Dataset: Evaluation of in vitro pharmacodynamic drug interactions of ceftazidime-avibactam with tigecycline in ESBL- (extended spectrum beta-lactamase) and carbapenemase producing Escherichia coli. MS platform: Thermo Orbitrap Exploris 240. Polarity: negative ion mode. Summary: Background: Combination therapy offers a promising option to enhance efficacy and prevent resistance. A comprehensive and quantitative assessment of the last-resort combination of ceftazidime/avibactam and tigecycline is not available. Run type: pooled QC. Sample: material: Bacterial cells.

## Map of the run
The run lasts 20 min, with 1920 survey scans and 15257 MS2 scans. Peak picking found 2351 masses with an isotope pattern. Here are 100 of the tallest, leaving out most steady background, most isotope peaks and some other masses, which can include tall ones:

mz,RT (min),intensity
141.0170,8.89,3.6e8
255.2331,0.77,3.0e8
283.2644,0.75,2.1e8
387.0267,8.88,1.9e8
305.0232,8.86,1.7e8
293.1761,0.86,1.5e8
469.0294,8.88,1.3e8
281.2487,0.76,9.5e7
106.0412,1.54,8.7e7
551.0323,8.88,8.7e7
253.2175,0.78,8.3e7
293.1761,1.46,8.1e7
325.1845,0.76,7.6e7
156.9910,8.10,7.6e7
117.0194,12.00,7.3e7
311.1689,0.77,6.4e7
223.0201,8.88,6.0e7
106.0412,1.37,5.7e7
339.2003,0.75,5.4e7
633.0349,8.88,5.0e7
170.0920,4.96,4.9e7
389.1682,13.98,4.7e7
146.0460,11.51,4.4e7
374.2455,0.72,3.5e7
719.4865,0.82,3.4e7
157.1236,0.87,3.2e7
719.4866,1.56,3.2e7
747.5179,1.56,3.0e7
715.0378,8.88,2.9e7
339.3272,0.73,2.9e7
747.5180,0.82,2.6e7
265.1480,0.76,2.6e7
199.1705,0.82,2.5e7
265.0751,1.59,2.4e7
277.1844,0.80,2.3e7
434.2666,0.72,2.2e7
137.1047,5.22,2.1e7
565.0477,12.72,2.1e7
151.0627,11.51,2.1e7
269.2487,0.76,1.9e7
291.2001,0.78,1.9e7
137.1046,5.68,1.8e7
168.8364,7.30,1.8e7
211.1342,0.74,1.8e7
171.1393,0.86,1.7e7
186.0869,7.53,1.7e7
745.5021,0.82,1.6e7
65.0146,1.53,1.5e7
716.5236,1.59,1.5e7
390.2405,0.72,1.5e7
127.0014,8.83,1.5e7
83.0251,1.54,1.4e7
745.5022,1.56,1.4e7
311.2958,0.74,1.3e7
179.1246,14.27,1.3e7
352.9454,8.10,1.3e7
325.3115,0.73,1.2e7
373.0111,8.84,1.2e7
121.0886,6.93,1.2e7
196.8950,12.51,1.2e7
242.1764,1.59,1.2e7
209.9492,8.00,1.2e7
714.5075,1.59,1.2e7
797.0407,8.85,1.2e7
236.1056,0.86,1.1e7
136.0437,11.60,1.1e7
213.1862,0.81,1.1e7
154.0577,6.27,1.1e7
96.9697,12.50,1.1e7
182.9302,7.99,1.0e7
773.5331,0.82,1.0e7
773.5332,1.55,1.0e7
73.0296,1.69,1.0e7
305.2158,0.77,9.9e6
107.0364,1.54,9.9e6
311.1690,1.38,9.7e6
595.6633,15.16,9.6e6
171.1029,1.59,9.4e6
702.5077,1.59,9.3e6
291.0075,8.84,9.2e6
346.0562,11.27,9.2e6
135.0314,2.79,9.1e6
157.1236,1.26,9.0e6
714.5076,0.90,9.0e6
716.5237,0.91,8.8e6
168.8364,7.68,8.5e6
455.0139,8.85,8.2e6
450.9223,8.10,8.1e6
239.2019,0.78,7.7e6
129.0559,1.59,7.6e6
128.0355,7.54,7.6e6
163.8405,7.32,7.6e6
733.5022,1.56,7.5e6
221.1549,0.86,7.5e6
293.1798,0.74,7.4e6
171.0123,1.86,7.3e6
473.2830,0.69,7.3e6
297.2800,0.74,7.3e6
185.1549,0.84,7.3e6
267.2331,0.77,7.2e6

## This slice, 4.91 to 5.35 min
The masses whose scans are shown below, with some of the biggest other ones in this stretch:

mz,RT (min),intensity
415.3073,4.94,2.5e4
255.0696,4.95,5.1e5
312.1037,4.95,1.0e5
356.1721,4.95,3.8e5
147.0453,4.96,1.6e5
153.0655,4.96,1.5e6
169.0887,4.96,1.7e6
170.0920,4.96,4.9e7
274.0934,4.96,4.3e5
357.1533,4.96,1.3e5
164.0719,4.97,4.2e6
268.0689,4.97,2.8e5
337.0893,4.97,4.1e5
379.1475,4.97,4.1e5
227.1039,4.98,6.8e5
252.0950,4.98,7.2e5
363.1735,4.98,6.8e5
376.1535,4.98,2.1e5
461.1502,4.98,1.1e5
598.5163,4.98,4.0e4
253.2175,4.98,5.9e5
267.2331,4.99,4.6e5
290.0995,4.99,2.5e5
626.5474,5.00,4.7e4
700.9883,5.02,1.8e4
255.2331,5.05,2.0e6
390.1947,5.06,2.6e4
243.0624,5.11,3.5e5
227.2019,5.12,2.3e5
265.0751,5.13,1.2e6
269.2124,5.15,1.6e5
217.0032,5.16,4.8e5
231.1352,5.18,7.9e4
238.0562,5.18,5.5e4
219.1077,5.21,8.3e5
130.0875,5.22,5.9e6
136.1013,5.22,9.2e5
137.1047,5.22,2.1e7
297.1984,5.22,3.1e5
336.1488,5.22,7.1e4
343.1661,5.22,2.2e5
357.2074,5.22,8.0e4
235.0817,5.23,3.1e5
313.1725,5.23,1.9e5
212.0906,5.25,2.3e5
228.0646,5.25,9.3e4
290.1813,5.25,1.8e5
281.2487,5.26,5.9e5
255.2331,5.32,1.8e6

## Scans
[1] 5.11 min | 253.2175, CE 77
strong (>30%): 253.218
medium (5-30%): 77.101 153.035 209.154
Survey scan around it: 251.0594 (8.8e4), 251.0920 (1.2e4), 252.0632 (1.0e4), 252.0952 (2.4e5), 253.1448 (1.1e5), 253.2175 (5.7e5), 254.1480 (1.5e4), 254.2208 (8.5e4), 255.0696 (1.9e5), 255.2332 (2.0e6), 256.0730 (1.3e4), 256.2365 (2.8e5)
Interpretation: Composition C16H29O2-; not identified further. A better scan would help confirm this.

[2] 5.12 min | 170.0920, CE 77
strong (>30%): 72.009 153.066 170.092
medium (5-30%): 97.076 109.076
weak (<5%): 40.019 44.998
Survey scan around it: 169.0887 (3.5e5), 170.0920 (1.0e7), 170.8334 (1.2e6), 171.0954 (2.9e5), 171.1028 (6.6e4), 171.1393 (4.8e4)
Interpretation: Precursor loses NH3 to 153.066. Formula: undetermined. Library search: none.

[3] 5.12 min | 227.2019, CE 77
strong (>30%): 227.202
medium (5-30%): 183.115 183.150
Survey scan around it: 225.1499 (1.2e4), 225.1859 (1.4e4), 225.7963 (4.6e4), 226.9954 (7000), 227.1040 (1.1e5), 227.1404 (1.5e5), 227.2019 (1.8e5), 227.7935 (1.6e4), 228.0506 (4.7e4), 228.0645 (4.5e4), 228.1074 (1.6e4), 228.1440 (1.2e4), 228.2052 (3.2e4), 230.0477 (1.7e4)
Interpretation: Composition C14H27O2-; not identified further. A better scan would help confirm this. The spectrum may be mixed.

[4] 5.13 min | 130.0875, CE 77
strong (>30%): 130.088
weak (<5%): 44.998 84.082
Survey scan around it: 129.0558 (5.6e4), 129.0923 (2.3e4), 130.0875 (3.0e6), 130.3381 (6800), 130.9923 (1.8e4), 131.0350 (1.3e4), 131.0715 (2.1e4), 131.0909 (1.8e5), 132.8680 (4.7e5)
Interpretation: Composition C6H12NO2-; not identified further. A better scan would help confirm this. (p = 0.98).
Peak formulas, by exact mass:
  130.088: precursor
  84.082: C5H10N- loss of CH2O2
  44.998: CHO2- loss of C5H11N

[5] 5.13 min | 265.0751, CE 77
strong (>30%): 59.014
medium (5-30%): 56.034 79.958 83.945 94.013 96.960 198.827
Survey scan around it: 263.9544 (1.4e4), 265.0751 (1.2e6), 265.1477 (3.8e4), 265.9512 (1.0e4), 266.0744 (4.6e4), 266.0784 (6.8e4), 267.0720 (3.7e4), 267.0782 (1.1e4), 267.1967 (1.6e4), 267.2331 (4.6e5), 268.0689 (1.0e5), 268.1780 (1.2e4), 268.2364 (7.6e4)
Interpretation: Tentative composition C10H17O6S-. A better scan would help confirm this. (p = 0.90).
Peak formulas, by exact mass:
  96.960: HO4S-
  59.014: C2H3O2-

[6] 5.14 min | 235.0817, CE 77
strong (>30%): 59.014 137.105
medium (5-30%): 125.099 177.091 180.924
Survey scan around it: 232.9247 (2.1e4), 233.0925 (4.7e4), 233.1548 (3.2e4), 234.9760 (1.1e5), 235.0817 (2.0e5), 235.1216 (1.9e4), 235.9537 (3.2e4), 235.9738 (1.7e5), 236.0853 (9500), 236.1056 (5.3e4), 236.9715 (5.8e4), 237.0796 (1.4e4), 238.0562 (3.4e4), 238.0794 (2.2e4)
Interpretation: Precursor loses H3PO4 to 137.105. Formula: undetermined. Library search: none.

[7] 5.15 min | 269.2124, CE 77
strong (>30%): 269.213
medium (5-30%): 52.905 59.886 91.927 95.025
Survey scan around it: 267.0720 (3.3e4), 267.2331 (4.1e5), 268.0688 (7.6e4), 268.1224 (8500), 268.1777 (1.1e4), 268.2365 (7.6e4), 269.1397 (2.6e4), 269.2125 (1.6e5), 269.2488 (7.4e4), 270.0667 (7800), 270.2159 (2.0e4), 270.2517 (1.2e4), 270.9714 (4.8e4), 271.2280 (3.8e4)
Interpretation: Tentative composition C16H29O3-.

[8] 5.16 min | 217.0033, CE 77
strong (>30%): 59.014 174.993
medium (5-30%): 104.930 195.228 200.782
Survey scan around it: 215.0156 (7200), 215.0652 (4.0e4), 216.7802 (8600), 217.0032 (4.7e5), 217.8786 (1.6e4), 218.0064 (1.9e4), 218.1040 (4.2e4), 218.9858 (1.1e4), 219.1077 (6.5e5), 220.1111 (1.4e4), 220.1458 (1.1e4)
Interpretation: Precursor loses C2H2O to 174.993. Candidate ion formulas, none certain: C4H11O6P2-, score 0.35. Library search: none.

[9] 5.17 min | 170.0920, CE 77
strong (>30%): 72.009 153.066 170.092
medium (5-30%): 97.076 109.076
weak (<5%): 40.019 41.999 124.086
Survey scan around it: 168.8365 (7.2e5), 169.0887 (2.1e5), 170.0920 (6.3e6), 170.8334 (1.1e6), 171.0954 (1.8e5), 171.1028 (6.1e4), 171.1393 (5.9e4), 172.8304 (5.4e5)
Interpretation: Precursor loses NH3 to 153.066. Formula: undetermined. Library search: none.

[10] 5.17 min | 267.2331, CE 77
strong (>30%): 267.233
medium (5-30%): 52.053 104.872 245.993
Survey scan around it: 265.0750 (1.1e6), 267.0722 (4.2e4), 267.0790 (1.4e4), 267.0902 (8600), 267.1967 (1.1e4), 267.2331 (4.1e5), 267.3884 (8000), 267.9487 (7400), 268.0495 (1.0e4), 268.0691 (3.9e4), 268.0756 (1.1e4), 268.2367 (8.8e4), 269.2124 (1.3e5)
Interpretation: Tentative composition C17H31O2-.

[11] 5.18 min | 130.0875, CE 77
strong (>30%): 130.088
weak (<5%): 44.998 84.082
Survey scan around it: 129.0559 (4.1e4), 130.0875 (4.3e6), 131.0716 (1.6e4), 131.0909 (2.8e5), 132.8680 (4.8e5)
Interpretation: Composition C6H12NO2-; not identified further. A better scan would help confirm this. (p = 0.98).
Peak formulas, by exact mass:
  130.088: precursor
  84.082: C5H10N- loss of CH2O2
  44.998: CHO2- loss of C5H11N

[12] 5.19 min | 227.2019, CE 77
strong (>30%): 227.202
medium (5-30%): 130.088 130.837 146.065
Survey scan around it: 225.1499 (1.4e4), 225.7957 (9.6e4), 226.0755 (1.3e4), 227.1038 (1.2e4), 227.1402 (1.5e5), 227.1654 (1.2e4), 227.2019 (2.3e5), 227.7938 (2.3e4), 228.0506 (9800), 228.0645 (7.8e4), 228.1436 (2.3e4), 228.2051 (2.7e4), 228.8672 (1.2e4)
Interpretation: Composition C14H27O2-; not identified further.

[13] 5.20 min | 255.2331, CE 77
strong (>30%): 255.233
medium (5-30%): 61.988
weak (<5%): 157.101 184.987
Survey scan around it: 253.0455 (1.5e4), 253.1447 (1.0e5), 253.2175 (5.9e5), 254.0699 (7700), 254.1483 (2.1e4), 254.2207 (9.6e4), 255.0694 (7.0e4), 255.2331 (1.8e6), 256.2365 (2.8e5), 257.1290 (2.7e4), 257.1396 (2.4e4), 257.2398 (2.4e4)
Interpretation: Composition C16H31O2-; not identified further.

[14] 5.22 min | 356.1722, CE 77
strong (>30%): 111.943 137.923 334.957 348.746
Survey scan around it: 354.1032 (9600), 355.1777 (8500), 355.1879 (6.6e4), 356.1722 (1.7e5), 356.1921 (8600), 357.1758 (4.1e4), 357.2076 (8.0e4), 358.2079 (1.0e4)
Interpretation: Tentative composition C17H26NO7-. A better scan would help confirm this. Some main peaks are unassigned, so the spectrum may be mixed.

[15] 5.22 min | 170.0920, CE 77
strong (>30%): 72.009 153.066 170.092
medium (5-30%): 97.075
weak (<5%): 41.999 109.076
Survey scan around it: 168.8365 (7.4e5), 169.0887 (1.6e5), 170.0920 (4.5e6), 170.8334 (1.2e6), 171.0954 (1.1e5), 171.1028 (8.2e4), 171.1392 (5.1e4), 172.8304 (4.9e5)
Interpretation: Precursor loses NH3 to 153.066. Formula: undetermined. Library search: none.

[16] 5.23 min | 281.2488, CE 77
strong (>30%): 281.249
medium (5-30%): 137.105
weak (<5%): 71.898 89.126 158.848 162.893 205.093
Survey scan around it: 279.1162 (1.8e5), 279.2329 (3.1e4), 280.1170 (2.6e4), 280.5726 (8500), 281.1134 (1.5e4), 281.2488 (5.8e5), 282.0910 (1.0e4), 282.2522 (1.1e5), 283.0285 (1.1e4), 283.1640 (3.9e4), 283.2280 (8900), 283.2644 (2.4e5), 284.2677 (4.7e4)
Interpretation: Tentative composition C18H33O2-.

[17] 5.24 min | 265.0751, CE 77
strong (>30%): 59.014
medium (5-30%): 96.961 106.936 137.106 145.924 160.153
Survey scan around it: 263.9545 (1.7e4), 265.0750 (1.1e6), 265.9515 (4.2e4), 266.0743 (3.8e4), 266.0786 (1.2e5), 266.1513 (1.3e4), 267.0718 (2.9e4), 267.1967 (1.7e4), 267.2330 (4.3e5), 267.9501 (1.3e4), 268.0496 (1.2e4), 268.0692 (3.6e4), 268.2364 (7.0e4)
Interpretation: Tentative composition C10H17O6S-. (p = 0.68).
Peak formulas, by exact mass:
  96.961: HO4S-
  59.014: C2H3O2-

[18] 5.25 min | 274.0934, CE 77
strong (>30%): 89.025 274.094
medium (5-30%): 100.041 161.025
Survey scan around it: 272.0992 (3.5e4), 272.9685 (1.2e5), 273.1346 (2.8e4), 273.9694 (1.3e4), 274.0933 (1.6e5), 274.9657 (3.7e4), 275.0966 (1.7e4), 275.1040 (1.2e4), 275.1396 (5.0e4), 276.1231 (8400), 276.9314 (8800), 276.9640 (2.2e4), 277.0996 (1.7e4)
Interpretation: C11H16NO7-; most likely C11H17NO7 as [M-H]-. No structure assigned. (p = 0.78).
Peak formulas, by exact mass:
  274.094: precursor
  161.025: C9H5O3-
  100.041: C4H6NO2-
  89.025: C3H5O3-
Candidates for C11H17NO7 [M-H]-, with the chance of each:
  0.43 CC(O)=NC1C2OCC(O2)C(O)C1OC(C)C(=O)O
  0.04 CC(=O)NC1C2COC(O2)C(O)C1OC(C)C(=O)O
  0.53 not listed

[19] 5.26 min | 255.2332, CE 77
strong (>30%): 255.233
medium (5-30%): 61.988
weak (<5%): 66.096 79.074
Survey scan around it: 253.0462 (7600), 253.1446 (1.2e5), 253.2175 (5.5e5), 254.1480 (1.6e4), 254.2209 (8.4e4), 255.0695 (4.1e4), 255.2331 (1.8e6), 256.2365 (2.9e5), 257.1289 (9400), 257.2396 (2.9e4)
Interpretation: Composition C16H31O2-; not identified further.

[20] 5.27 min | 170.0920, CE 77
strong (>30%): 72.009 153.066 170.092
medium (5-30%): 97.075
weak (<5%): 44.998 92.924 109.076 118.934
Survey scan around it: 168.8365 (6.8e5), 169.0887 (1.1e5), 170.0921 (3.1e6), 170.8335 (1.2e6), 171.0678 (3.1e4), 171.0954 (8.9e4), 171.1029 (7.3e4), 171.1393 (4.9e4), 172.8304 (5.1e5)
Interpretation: Precursor loses NH3 to 153.066. Formula: undetermined. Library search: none.

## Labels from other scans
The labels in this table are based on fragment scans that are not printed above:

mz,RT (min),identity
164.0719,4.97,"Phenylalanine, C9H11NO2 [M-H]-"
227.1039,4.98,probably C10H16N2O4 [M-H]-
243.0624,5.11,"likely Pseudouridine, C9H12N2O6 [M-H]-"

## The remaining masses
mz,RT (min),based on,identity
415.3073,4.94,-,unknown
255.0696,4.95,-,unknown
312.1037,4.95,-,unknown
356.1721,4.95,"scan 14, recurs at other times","tentatively C17H26NO7- (the spectrum may be mixed) (perhaps background, or a peak's tail)"
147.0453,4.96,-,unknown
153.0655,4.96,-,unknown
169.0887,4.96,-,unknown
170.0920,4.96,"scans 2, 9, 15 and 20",unknown
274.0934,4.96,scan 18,probably C11H17NO7 [M-H]-
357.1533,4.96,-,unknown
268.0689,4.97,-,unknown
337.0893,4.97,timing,probably [M+NO3]- of the molecule that gives 274.0934 (C11H17NO7)
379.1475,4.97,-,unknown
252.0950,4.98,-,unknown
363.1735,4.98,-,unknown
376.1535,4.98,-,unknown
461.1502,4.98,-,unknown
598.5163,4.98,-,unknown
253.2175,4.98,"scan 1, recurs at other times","probably C16H29O2- (perhaps background, or a peak's tail)"
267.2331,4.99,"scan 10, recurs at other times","tentatively C17H31O2- (perhaps background, or a peak's tail)"
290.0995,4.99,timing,probably [M+NO3]- of the molecule that gives 227.1039 (C10H16N2O4)
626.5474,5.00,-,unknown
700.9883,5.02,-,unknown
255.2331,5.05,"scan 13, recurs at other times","probably C16H31O2- (perhaps background, or a peak's tail)"
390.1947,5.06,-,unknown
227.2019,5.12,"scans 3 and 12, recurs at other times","probably C14H27O2- (the spectrum may be mixed) (perhaps background, or a peak's tail)"
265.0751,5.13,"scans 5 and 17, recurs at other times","tentatively C10H17O6S- (perhaps background, or a peak's tail)"
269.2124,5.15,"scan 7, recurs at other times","tentatively C16H29O3- (perhaps background, or a peak's tail)"
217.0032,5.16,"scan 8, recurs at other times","unknown (perhaps background, or a peak's tail)"
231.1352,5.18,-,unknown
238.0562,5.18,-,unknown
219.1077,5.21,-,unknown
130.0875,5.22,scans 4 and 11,probably C6H12NO2-
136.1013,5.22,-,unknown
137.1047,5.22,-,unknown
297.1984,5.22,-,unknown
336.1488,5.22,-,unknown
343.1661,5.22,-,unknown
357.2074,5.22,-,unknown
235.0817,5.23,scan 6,unknown
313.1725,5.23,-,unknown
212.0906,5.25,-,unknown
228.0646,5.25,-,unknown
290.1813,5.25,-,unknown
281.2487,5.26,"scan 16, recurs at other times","tentatively C18H33O2- (perhaps background, or a peak's tail)"
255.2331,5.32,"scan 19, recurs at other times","probably C16H31O2- (perhaps background, or a peak's tail)"

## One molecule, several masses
- At 4.96 min, 2 masses probably come from one molecule, C11H17NO7: 274.0934 [M-H]- and 337.0893 [M+NO3]-.
- At 4.98 min, 2 masses probably come from one molecule, C10H16N2O4: 227.1039 [M-H]- and 290.0995 [M+NO3]-.